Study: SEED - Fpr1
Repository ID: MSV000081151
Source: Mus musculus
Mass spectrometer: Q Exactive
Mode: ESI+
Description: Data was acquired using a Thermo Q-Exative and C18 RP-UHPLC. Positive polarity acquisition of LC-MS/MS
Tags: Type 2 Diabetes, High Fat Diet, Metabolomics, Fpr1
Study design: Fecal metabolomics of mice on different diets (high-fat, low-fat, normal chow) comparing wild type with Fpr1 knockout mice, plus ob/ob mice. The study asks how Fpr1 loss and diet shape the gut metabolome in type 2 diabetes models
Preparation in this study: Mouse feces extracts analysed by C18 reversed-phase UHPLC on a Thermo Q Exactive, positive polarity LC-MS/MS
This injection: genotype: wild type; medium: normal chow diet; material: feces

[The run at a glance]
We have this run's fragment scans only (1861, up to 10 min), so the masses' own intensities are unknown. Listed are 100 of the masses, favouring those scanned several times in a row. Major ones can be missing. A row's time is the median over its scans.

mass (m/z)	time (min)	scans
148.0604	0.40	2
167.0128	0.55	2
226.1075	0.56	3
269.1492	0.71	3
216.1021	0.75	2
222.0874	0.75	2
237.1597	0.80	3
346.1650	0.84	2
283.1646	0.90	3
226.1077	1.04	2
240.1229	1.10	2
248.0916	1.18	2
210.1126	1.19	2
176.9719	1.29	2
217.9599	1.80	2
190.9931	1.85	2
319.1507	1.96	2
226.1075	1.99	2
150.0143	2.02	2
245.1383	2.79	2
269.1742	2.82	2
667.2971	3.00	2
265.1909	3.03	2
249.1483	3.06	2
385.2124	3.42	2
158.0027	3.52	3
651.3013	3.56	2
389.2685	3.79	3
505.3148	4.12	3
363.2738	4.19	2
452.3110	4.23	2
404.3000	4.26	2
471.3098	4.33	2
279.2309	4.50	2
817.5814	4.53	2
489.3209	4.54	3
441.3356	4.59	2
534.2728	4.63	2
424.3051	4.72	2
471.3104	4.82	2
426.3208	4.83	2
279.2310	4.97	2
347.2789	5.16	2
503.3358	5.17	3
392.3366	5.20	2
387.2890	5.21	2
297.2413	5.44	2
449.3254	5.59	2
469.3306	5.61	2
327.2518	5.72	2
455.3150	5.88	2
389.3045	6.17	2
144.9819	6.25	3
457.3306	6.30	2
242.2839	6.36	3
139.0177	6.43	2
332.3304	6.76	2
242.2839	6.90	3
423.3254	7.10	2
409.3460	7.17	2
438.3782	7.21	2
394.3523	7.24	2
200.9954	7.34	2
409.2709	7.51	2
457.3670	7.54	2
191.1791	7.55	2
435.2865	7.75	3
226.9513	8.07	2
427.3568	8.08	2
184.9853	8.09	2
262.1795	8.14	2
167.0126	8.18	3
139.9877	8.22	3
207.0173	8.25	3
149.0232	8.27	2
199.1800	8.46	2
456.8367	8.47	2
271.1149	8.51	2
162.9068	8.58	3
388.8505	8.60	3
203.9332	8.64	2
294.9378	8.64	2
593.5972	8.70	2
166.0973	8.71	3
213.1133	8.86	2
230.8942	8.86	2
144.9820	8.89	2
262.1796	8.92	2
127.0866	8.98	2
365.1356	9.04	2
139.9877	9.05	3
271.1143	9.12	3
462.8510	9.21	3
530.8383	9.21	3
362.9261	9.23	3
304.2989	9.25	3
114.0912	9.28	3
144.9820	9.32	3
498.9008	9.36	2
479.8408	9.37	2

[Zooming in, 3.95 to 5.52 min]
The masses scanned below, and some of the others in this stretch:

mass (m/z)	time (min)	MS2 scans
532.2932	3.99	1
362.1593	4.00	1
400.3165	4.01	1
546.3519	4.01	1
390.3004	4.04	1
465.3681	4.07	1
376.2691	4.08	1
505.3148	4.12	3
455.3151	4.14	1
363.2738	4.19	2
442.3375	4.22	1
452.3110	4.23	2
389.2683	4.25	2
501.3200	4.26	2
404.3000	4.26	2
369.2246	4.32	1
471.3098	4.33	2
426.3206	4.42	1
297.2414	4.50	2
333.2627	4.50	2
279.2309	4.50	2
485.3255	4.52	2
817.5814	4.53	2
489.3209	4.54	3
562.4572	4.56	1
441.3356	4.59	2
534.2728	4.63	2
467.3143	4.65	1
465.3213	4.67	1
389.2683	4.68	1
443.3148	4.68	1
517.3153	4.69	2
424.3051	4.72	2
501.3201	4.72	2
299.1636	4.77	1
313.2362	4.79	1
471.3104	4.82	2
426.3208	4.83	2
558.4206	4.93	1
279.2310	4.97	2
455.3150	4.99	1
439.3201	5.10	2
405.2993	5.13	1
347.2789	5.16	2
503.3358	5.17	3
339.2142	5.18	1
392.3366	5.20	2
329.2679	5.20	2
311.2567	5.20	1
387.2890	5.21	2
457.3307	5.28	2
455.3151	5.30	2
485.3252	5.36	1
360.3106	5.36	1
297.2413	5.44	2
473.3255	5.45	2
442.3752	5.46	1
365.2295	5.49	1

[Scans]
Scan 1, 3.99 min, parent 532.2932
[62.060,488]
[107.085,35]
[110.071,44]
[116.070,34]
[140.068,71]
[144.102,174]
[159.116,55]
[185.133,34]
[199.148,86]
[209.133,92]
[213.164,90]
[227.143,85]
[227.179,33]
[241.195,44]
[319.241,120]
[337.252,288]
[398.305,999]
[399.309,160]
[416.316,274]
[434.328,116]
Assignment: Ion formula C26H46NO8S+; adduct and structure open. Confidence 1.00.
Peak assignments:
62.060 C2H8NO+
144.102 C7H14NO2+
159.116 C12H15+
199.148 C15H19+
209.133 C16H17+
213.164 C16H21+
227.143 C16H19O+
241.195 C18H25+
319.241 C24H31+
337.252 C24H33O+
434.328 C26H44NO4+ loss of H2O4S

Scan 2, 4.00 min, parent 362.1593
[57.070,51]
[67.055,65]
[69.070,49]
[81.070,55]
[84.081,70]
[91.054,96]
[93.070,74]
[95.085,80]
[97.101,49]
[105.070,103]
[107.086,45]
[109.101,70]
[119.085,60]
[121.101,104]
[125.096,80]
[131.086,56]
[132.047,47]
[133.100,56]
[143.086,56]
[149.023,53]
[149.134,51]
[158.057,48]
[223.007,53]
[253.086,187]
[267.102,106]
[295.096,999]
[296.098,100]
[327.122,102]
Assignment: Ion C19H24NO6+, likely [M+NH4]+ of C19H20O6; structure open. Confidence 0.95.
Peak assignments:
57.070 C4H9+
67.055 C5H7+
69.070 C5H9+
81.070 C6H9+
91.054 C7H7+
93.070 C7H9+
95.085 C7H11+
97.101 C7H13+
105.070 C8H9+
107.086 C8H11+
109.101 C8H13+
119.085 C9H11+
121.101 C9H13+
125.096 C8H13O+
131.086 C10H11+
143.086 C11H11+
149.023 C8H5O3+
253.086 C16H13O3+
267.102 C17H15O3+
295.096 C18H15O4+
327.122 C19H19O5+ loss of H2O + NH3

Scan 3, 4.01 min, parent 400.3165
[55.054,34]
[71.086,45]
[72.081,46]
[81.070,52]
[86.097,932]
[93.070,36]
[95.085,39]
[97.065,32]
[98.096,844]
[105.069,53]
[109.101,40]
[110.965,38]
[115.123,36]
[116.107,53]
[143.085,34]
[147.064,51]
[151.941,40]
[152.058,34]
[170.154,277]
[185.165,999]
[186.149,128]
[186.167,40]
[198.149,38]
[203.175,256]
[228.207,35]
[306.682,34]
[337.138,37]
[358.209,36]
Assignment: Best ion formula, uncertain: C21H42N3O4+. Confidence 0.59.
Peak assignments:
71.086 C5H11+
72.081 C4H10N+
81.070 C6H9+
86.097 C5H12N+
98.096 C6H12N+
105.069 C8H9+
116.107 C6H14NO+
147.064 C6H11O4+
170.154 C10H20NO+
185.165 C10H21N2O+
186.149 C10H20NO2+
203.175 C10H23N2O2+ loss of C11H19NO2

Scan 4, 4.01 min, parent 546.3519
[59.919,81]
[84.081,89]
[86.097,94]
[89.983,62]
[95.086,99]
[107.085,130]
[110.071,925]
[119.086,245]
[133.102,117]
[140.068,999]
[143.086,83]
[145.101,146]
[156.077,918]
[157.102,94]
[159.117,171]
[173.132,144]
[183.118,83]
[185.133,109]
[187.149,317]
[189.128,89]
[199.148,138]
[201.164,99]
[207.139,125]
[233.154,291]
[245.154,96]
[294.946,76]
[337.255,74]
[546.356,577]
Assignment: Ion formula C30H48N3O6+; adduct and structure open. Confidence 0.97.
Peak assignments:
84.081 C5H10N+
86.097 C5H12N+
89.983 CNO4+
95.086 C7H11+
107.085 C8H11+
110.071 C5H8N3+
119.086 C9H11+
133.102 C10H13+
143.086 C11H11+
145.101 C11H13+
156.077 C6H10N3O2+
157.102 C12H13+
159.117 C12H15+
173.132 C13H17+
183.118 C14H15+
185.133 C14H17+
187.149 C14H19+
189.128 C13H17O+
199.148 C15H19+
201.164 C15H21+
207.139 C13H19O2+
233.154 C15H21O2+
245.154 C16H21O2+
546.356 precursor

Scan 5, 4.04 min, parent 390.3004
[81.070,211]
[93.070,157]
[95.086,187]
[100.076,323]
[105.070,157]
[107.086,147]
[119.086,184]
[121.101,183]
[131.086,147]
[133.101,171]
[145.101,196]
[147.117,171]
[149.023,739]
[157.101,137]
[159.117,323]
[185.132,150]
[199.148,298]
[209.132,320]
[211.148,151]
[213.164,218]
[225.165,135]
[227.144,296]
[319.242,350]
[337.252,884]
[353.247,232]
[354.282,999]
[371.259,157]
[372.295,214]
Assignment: Ion formula C24H40NO3+; adduct and structure open. Confidence 0.99. Likely class: Steroids and steroid derivatives.
Peak assignments:
81.070 C6H9+
93.070 C7H9+
95.086 C7H11+
100.076 C5H10NO+
105.070 C8H9+
107.086 C8H11+
119.086 C9H11+
121.101 C9H13+
131.086 C10H11+
133.101 C10H13+
145.101 C11H13+
147.117 C11H15+
149.023 C8H5O3+
157.101 C12H13+
159.117 C12H15+
185.132 C14H17+
199.148 C15H19+ loss of C9H21NO3
209.132 C16H17+
211.148 C16H19+
213.164 C16H21+ loss of C8H19NO3
319.242 C24H31+
337.252 C24H33O+ loss of 2 H2O + NH3

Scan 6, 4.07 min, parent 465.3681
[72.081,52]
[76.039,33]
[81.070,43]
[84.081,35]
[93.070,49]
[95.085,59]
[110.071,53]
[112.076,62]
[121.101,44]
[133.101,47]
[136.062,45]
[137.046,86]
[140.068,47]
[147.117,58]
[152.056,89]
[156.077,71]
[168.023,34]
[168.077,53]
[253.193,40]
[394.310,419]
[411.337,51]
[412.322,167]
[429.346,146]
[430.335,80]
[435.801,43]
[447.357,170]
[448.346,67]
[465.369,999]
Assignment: [M+H]+ of C27H48N2O4; probably 1,3-diaminopropane-CA, CC(CCC(=O)NCCCN)C1CCC2C3C(O)CC4CC(O)CCC4(C)C3CC(O)C12C or a near isomer. Confidence 0.82.
Peak assignments:
72.081 C4H10N+
76.039 C2H6NO2+
81.070 C6H9+
84.081 C5H10N+
93.070 C7H9+
95.085 C7H11+
112.076 C6H10NO+
121.101 C9H13+
133.101 C10H13+
147.117 C11H15+
394.310 C27H40NO+
411.337 C27H43N2O+ loss of 3 H2O
412.322 C27H42NO2+ loss of 2 H2O + NH3
429.346 C27H45N2O2+ loss of 2 H2O
447.357 C27H47N2O3+ loss of H2O
465.369 precursor
Structure candidates, most likely first:
1,3-diaminopropane-CA, CC(CCC(=O)NCCCN)C1CCC2C3C(O)CC4CC(O)CCC4(C)C3CC(O)C12C as [M+H]+, p=0.11
CC(CCC(=O)NCCCN)C1CCC2C3C(O)C(O)C4CC(O)CCC4(C)C3CCC12C as [M+H]+ (in silico), p=0.07
CC(CCC(=O)NC1CC1)C1CCC2C3C(O)CC4CC(O)CCC4(C)C3CC(O)C12C as [M+NH4]+, p=0.05
none of these, p=0.77

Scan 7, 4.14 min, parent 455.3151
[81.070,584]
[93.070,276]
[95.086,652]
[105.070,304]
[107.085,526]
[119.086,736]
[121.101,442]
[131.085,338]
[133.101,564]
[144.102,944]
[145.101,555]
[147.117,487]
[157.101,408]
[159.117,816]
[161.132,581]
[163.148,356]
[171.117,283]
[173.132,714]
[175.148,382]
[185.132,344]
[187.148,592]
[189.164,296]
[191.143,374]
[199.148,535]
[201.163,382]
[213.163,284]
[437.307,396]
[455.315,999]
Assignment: Ion formula C29H43O4+; adduct and structure open. Confidence 1.00.
Peak assignments:
81.070 C6H9+
93.070 C7H9+
95.086 C7H11+
105.070 C8H9+
107.085 C8H11+
119.086 C9H11+
121.101 C9H13+
131.085 C10H11+
133.101 C10H13+
145.101 C11H13+
147.117 C11H15+
157.101 C12H13+
159.117 C12H15+
161.132 C12H17+
163.148 C12H19+
171.117 C13H15+
173.132 C13H17+
175.148 C13H19+
185.132 C14H17+
187.148 C14H19+
189.164 C14H21+
191.143 C13H19O+
199.148 C15H19+
201.163 C15H21+
213.163 C16H21+
437.307 C29H41O3+ loss of H2O
455.315 precursor

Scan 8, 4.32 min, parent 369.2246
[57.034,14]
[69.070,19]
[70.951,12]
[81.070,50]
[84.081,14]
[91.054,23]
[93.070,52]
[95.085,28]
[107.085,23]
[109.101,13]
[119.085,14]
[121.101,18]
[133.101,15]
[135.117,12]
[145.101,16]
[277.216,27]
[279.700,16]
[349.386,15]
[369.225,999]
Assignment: By mass alone: 145.101 C11H13+, 135.117 C10H15+, 133.101 C10H13+, 121.101 C9H13+, 119.085 C9H11+, 109.101 C8H13+, 107.085 C8H11+, 95.085 C7H11+, 93.070 C7H9+, 91.054 C7H7+, 84.081 C5H10N+, 81.070 C6H9+, 69.070 C5H9+, 57.034 C3H5O+. Formula: undetermined. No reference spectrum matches.

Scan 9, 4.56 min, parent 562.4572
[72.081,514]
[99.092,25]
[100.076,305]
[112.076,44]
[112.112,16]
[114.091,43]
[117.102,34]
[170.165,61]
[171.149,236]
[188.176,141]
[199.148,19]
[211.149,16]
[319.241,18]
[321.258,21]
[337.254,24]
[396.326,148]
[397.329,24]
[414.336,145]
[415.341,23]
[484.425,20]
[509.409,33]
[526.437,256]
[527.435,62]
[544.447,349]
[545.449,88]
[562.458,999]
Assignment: N-acetyl-spermidine-CDCA, CC(=O)NCCCCNCCCNC(=O)CCC(C)C1CCC2C3C(O)CC4CC(O)CCC4(C)C3CCC12C or a close isomer (C33H59N3O4, [M+H]+). Confidence 0.93.
Peak assignments:
72.081 C4H10N+
99.092 C5H11N2+
100.076 C5H10NO+
112.076 C6H10NO+
114.091 C6H12NO+
117.102 C5H13N2O+
170.165 C9H20N3+
171.149 C9H19N2O+
188.176 C9H22N3O+
414.336 C27H44NO2+ loss of C6H16N2O2
509.409 C33H53N2O2+ loss of 2 H2O + NH3
526.437 C33H56N3O2+ loss of 2 H2O
544.447 C33H58N3O3+ loss of H2O
562.458 precursor

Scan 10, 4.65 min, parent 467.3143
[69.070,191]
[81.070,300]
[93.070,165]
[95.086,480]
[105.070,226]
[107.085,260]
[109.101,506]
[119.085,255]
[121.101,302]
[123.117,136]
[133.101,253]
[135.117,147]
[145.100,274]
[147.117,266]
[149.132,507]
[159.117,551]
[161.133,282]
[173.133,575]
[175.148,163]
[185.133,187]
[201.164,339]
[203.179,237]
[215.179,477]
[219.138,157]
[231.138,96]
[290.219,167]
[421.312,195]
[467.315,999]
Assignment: By mass alone: 173.133 C13H17+, 161.133 C12H17+, 159.117 C12H15+, 149.132 C11H17+, 147.117 C11H15+, 145.100 C11H13+, 135.117 C10H15+, 133.101 C10H13+, 123.117 C9H15+, 121.101 C9H13+, 119.085 C9H11+, 109.101 C8H13+, 107.085 C8H11+, 105.070 C8H9+, 95.086 C7H11+, 93.070 C7H9+, 81.070 C6H9+, 69.070 C5H9+. Formula: undetermined. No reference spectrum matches.

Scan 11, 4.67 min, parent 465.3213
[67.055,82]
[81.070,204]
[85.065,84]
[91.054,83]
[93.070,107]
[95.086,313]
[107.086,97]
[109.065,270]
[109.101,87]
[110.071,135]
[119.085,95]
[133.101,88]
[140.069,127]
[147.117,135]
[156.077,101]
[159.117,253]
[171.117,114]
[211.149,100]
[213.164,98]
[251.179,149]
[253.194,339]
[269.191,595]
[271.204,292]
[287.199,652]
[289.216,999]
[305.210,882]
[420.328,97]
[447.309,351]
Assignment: Ion C27H45O6+, likely [M+H]+ of C27H44O6; structure open. Confidence 0.83.
Peak assignments:
67.055 C5H7+
81.070 C6H9+
85.065 C5H9O+
91.054 C7H7+
93.070 C7H9+
95.086 C7H11+
107.086 C8H11+
109.065 C7H9O+
109.101 C8H13+
119.085 C9H11+
133.101 C10H13+
147.117 C11H15+
159.117 C12H15+
171.117 C13H15+
211.149 C16H19+
213.164 C16H21+
251.179 C19H23+
253.194 C19H25+
271.204 C19H27O+ loss of C8H18O5
287.199 C19H27O2+ loss of C8H18O4
289.216 C19H29O2+ loss of C8H16O4
305.210 C19H29O3+ loss of C8H16O3
447.309 C27H43O5+ loss of H2O

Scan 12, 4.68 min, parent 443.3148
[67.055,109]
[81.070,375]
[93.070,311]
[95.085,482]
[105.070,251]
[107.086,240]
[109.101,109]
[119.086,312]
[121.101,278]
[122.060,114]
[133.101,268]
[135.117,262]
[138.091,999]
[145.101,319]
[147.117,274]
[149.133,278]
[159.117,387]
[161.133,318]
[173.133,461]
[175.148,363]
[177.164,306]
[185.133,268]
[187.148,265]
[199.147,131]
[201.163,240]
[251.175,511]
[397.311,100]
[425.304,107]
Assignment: Best ion formula, uncertain: C28H43O4+. Confidence 0.70.
Peak assignments:
67.055 C5H7+
81.070 C6H9+
93.070 C7H9+
95.085 C7H11+
105.070 C8H9+
107.086 C8H11+
109.101 C8H13+
119.086 C9H11+
121.101 C9H13+
133.101 C10H13+
135.117 C10H15+
145.101 C11H13+
147.117 C11H15+
149.133 C11H17+
159.117 C12H15+
161.133 C12H17+
173.133 C13H17+
175.148 C13H19+
177.164 C13H21+
185.133 C14H17+
187.148 C14H19+
199.147 C15H19+
201.163 C15H21+
397.311 C27H41O2+ loss of CH2O2
425.304 C28H41O3+ loss of H2O

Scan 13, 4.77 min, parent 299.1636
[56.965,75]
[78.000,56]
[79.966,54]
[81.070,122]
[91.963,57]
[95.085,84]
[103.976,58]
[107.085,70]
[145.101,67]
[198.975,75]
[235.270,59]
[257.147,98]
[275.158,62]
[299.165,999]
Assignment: Best ion formula, uncertain: C19H23O3+.

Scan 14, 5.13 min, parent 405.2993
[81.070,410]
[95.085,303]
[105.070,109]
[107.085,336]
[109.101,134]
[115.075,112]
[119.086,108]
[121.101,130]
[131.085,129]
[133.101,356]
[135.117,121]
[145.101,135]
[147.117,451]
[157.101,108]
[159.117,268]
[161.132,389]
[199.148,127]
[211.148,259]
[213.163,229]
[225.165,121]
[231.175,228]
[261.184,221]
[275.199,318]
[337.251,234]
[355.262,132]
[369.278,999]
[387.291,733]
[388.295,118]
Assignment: [M+H]+ of C25H40O4; probably COC(=O)CCC(C)C1CCC2C3CC(=O)C4CC(O)CCC4(C)C3CCC12C or a near isomer. Confidence 0.86. Likely class: Steroids and steroid derivatives.
Peak assignments:
81.070 C6H9+
95.085 C7H11+
105.070 C8H9+
107.085 C8H11+
109.101 C8H13+
115.075 C6H11O2+
119.086 C9H11+
121.101 C9H13+
131.085 C10H11+
133.101 C10H13+
135.117 C10H15+
145.101 C11H13+
147.117 C11H15+
157.101 C12H13+
159.117 C12H15+
161.132 C12H17+
199.148 C15H19+
211.148 C16H19+
213.163 C16H21+ loss of C9H20O4
231.175 C16H23O+ loss of C9H18O3
261.184 C17H25O2+ loss of C8H16O2
275.199 C18H27O2+ loss of C7H14O2
337.251 C24H33O+
355.262 C24H35O2+
369.278 C25H37O2+ loss of 2 H2O
387.291 C25H39O3+ loss of H2O
Structure candidates for C25H40O4 [M+H]+, most likely first:
COC(=O)CCC(C)C1CCC2C3CC(=O)C4CC(O)CCC4(C)C3CCC12C, p=0.17
COC(=O)CCC(C)C1CCC2C3C(=O)CC4CC(O)CCC4(C)C3CCC12C, p=0.11
COC(=O)CCC(C)C1CCC2C3CCC4CC(O)CCC4(C)C34OC4CC12C, p=0.06
COC(=O)CCC(C)C1CCC2C3CCC4COC(=O)CCC4(C)C3CCC12C, p=0.03
COC(=O)CCC(C)C1CCC2C3CCC4CC(=O)CCC4(C)C3CC(O)C12C, p=0.03
none of these, p=0.60

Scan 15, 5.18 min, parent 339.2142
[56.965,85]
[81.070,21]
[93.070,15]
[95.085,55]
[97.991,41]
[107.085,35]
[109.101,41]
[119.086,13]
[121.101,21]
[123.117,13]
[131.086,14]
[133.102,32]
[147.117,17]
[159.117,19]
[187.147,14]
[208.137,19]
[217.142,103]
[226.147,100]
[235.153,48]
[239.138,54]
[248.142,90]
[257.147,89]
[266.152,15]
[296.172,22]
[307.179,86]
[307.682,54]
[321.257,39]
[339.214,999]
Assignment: By mass alone: 159.117 C12H15+, 147.117 C11H15+, 133.102 C10H13+, 131.086 C10H11+, 123.117 C9H15+, 121.101 C9H13+, 119.086 C9H11+, 109.101 C8H13+, 107.085 C8H11+, 95.085 C7H11+, 93.070 C7H9+, 81.070 C6H9+. Formula: undetermined. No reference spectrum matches.

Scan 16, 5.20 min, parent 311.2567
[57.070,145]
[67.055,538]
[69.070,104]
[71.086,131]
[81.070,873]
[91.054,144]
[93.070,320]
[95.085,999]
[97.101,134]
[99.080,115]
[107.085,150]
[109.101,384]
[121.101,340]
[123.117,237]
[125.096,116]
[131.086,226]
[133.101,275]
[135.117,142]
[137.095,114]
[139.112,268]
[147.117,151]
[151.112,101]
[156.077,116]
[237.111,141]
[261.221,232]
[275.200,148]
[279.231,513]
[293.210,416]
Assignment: Tentatively the lipid FA 18:2;O methyl ester (C19H34O3, [M+H]+). Confidence 0.63.
Peak assignments:
57.070 C4H9+
67.055 C5H7+
69.070 C5H9+
71.086 C5H11+
81.070 C6H9+
91.054 C7H7+
93.070 C7H9+
95.085 C7H11+
97.101 C7H13+
99.080 C6H11O+
107.085 C8H11+
109.101 C8H13+
121.101 C9H13+ loss of C10H22O3
123.117 C9H15+ loss of C10H20O3
125.096 C8H13O+ loss of C11H22O2
131.086 C10H11+
133.101 C10H13+
135.117 C10H15+ loss of C9H20O3
137.095 C9H13O+ loss of C10H22O2
139.112 C9H15O+ loss of C10H20O2
147.117 C11H15+
151.112 C10H15O+ loss of C9H20O2
261.221 C18H29O+
279.231 C18H31O2+ loss of CH4O

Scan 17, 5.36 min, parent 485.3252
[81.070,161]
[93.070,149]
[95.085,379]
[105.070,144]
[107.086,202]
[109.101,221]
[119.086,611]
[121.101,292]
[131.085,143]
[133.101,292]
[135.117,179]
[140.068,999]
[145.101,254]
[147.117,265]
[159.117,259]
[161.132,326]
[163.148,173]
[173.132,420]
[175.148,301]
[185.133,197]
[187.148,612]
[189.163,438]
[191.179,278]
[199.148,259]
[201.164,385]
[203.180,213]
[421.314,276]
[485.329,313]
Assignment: Ion formula C30H45O5+; adduct and structure open. Confidence 0.92.
Peak assignments:
81.070 C6H9+
93.070 C7H9+
95.085 C7H11+
105.070 C8H9+
107.086 C8H11+
109.101 C8H13+
119.086 C9H11+
121.101 C9H13+
131.085 C10H11+
133.101 C10H13+
135.117 C10H15+
145.101 C11H13+
147.117 C11H15+
159.117 C12H15+
161.132 C12H17+
163.148 C12H19+
173.132 C13H17+
175.148 C13H19+
185.133 C14H17+
187.148 C14H19+
189.163 C14H21+
191.179 C14H23+
199.148 C15H19+
201.164 C15H21+
203.180 C15H23+
485.329 precursor

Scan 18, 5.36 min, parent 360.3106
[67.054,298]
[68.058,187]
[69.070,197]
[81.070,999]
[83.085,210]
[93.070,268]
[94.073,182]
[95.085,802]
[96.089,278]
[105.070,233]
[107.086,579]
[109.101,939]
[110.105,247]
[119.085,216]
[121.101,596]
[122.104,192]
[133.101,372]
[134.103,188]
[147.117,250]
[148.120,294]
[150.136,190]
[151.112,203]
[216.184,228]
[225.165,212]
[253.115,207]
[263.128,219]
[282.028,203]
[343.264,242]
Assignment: By mass alone: 147.117 C11H15+, 133.101 C10H13+, 121.101 C9H13+, 119.085 C9H11+, 109.101 C8H13+, 107.086 C8H11+, 105.070 C8H9+, 95.085 C7H11+, 93.070 C7H9+, 83.085 C6H11+, 81.070 C6H9+, 69.070 C5H9+, 67.054 C5H7+. Ranked ion formulas (unconfirmed): C20H42NO4+, score 0.30. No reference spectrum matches.

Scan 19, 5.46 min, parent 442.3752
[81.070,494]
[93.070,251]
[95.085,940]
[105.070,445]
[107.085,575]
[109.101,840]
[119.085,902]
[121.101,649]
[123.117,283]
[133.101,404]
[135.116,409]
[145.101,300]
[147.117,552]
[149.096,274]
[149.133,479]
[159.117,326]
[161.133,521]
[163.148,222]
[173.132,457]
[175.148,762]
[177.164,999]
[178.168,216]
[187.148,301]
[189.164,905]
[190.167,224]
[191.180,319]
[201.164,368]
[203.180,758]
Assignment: Ion formula C30H49O2+; adduct and structure open. The selected precursor is its M+1 isotope peak. Confidence 0.98.

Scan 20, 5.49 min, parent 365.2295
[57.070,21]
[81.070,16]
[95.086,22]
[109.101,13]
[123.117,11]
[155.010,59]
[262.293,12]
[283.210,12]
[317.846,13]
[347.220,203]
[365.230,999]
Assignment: Best ion formula, uncertain: C19H34NaO5+. Confidence 0.59.
Peak assignments:
57.070 C4H9+
81.070 C6H9+
95.086 C7H11+
109.101 C8H13+
123.117 C9H15+
347.220 C19H32NaO4+ loss of H2O
365.230 precursor

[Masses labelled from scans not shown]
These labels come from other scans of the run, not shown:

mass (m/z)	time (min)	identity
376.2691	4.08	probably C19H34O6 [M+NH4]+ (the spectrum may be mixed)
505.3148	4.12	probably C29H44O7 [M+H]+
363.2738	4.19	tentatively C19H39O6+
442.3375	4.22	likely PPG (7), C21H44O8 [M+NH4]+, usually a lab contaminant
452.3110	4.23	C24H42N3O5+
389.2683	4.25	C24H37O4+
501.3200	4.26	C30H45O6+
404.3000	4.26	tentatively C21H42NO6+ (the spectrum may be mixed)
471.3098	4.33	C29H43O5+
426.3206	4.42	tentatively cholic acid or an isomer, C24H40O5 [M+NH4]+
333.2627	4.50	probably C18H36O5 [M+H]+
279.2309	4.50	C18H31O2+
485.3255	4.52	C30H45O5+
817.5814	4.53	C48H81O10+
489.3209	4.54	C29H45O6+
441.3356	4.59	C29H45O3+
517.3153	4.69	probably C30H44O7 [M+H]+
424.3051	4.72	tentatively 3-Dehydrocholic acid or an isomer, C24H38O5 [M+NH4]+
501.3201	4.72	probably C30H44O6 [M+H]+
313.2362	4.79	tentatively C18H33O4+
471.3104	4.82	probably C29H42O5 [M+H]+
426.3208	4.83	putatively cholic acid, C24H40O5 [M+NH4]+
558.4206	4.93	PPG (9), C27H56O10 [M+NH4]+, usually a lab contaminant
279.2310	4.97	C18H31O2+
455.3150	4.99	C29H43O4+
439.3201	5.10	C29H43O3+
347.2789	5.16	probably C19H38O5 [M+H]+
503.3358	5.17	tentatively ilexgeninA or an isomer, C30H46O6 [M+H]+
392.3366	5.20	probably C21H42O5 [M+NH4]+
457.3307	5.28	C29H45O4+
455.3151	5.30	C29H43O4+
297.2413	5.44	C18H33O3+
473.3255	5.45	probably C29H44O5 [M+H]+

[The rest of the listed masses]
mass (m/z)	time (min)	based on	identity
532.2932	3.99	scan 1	C26H46NO8S+
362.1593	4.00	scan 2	probably C19H20O6 [M+NH4]+
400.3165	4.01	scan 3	tentatively C21H42N3O4+
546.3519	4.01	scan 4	C30H48N3O6+
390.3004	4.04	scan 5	C24H40NO3+
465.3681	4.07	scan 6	likely 1,3-diaminopropane-CA or an isomer, C27H48N2O4 [M+H]+
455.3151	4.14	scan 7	C29H43O4+
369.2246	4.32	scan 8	unassigned
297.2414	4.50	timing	probably [M+H-2H2O]+ of the molecule that gives 333.2627 (C18H36O5)
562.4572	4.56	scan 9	N-acetyl-spermidine-CDCA or an isomer, C33H59N3O4 [M+H]+
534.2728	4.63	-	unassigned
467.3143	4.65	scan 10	unassigned
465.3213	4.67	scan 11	probably C27H44O6 [M+H]+
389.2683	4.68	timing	probably [M+H-H2O]+ of the molecule that gives 424.3051 (tentatively 3-Dehydrocholic acid or an isomer)
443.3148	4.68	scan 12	tentatively C28H43O4+
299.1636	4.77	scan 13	tentatively C19H23O3+
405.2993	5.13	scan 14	likely COC(=O)CCC(C)C1CCC2C3CC(=O)C4CC(O)CCC4(C)C3CCC12C or an isomer, C25H40O4 [M+H]+
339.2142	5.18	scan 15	unassigned
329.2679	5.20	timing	probably [M+H-H2O]+ of the molecule that gives 347.2789 (C19H38O5)
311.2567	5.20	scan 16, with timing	tentatively FA 18:2;O methyl ester, C19H34O3 [M+H]+, though it may just be [M+H-2H2O]+ of the molecule that gives 347.2789 (C19H38O5)
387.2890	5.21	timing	probably [M+H-H2O]+ of the molecule that gives 405.2993 (C25H40O4)
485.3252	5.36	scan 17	C30H45O5+
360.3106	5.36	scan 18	unassigned
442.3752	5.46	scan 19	perhaps an isotope peak of C30H49O2+
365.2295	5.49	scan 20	tentatively C19H34NaO5+

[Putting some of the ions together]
- At 4.50 min, 2 masses probably come from one molecule, C18H36O5: 333.2627 [M+H]+ and 297.2414 [M+H-2H2O]+.
- At 4.72 min, 2 masses probably come from one molecule, tentatively 3-Dehydrocholic acid or an isomer (C24H38O5): 424.3051 [M+NH4]+ and 389.2683 [M+H-H2O]+.
- At 5.13 min, 2 masses probably come from one molecule, likely COC(=O)CCC(C)C1CCC2C3CC(=O)C4CC(O)CCC4(C)C3CCC12C or an isomer (C25H40O4): 405.2993 [M+H]+ and 387.2890 [M+H-H2O]+.
- At 5.16 min, 2 masses probably come from one molecule, C19H38O5: 347.2789 [M+H]+ and 329.2679 [M+H-H2O]+.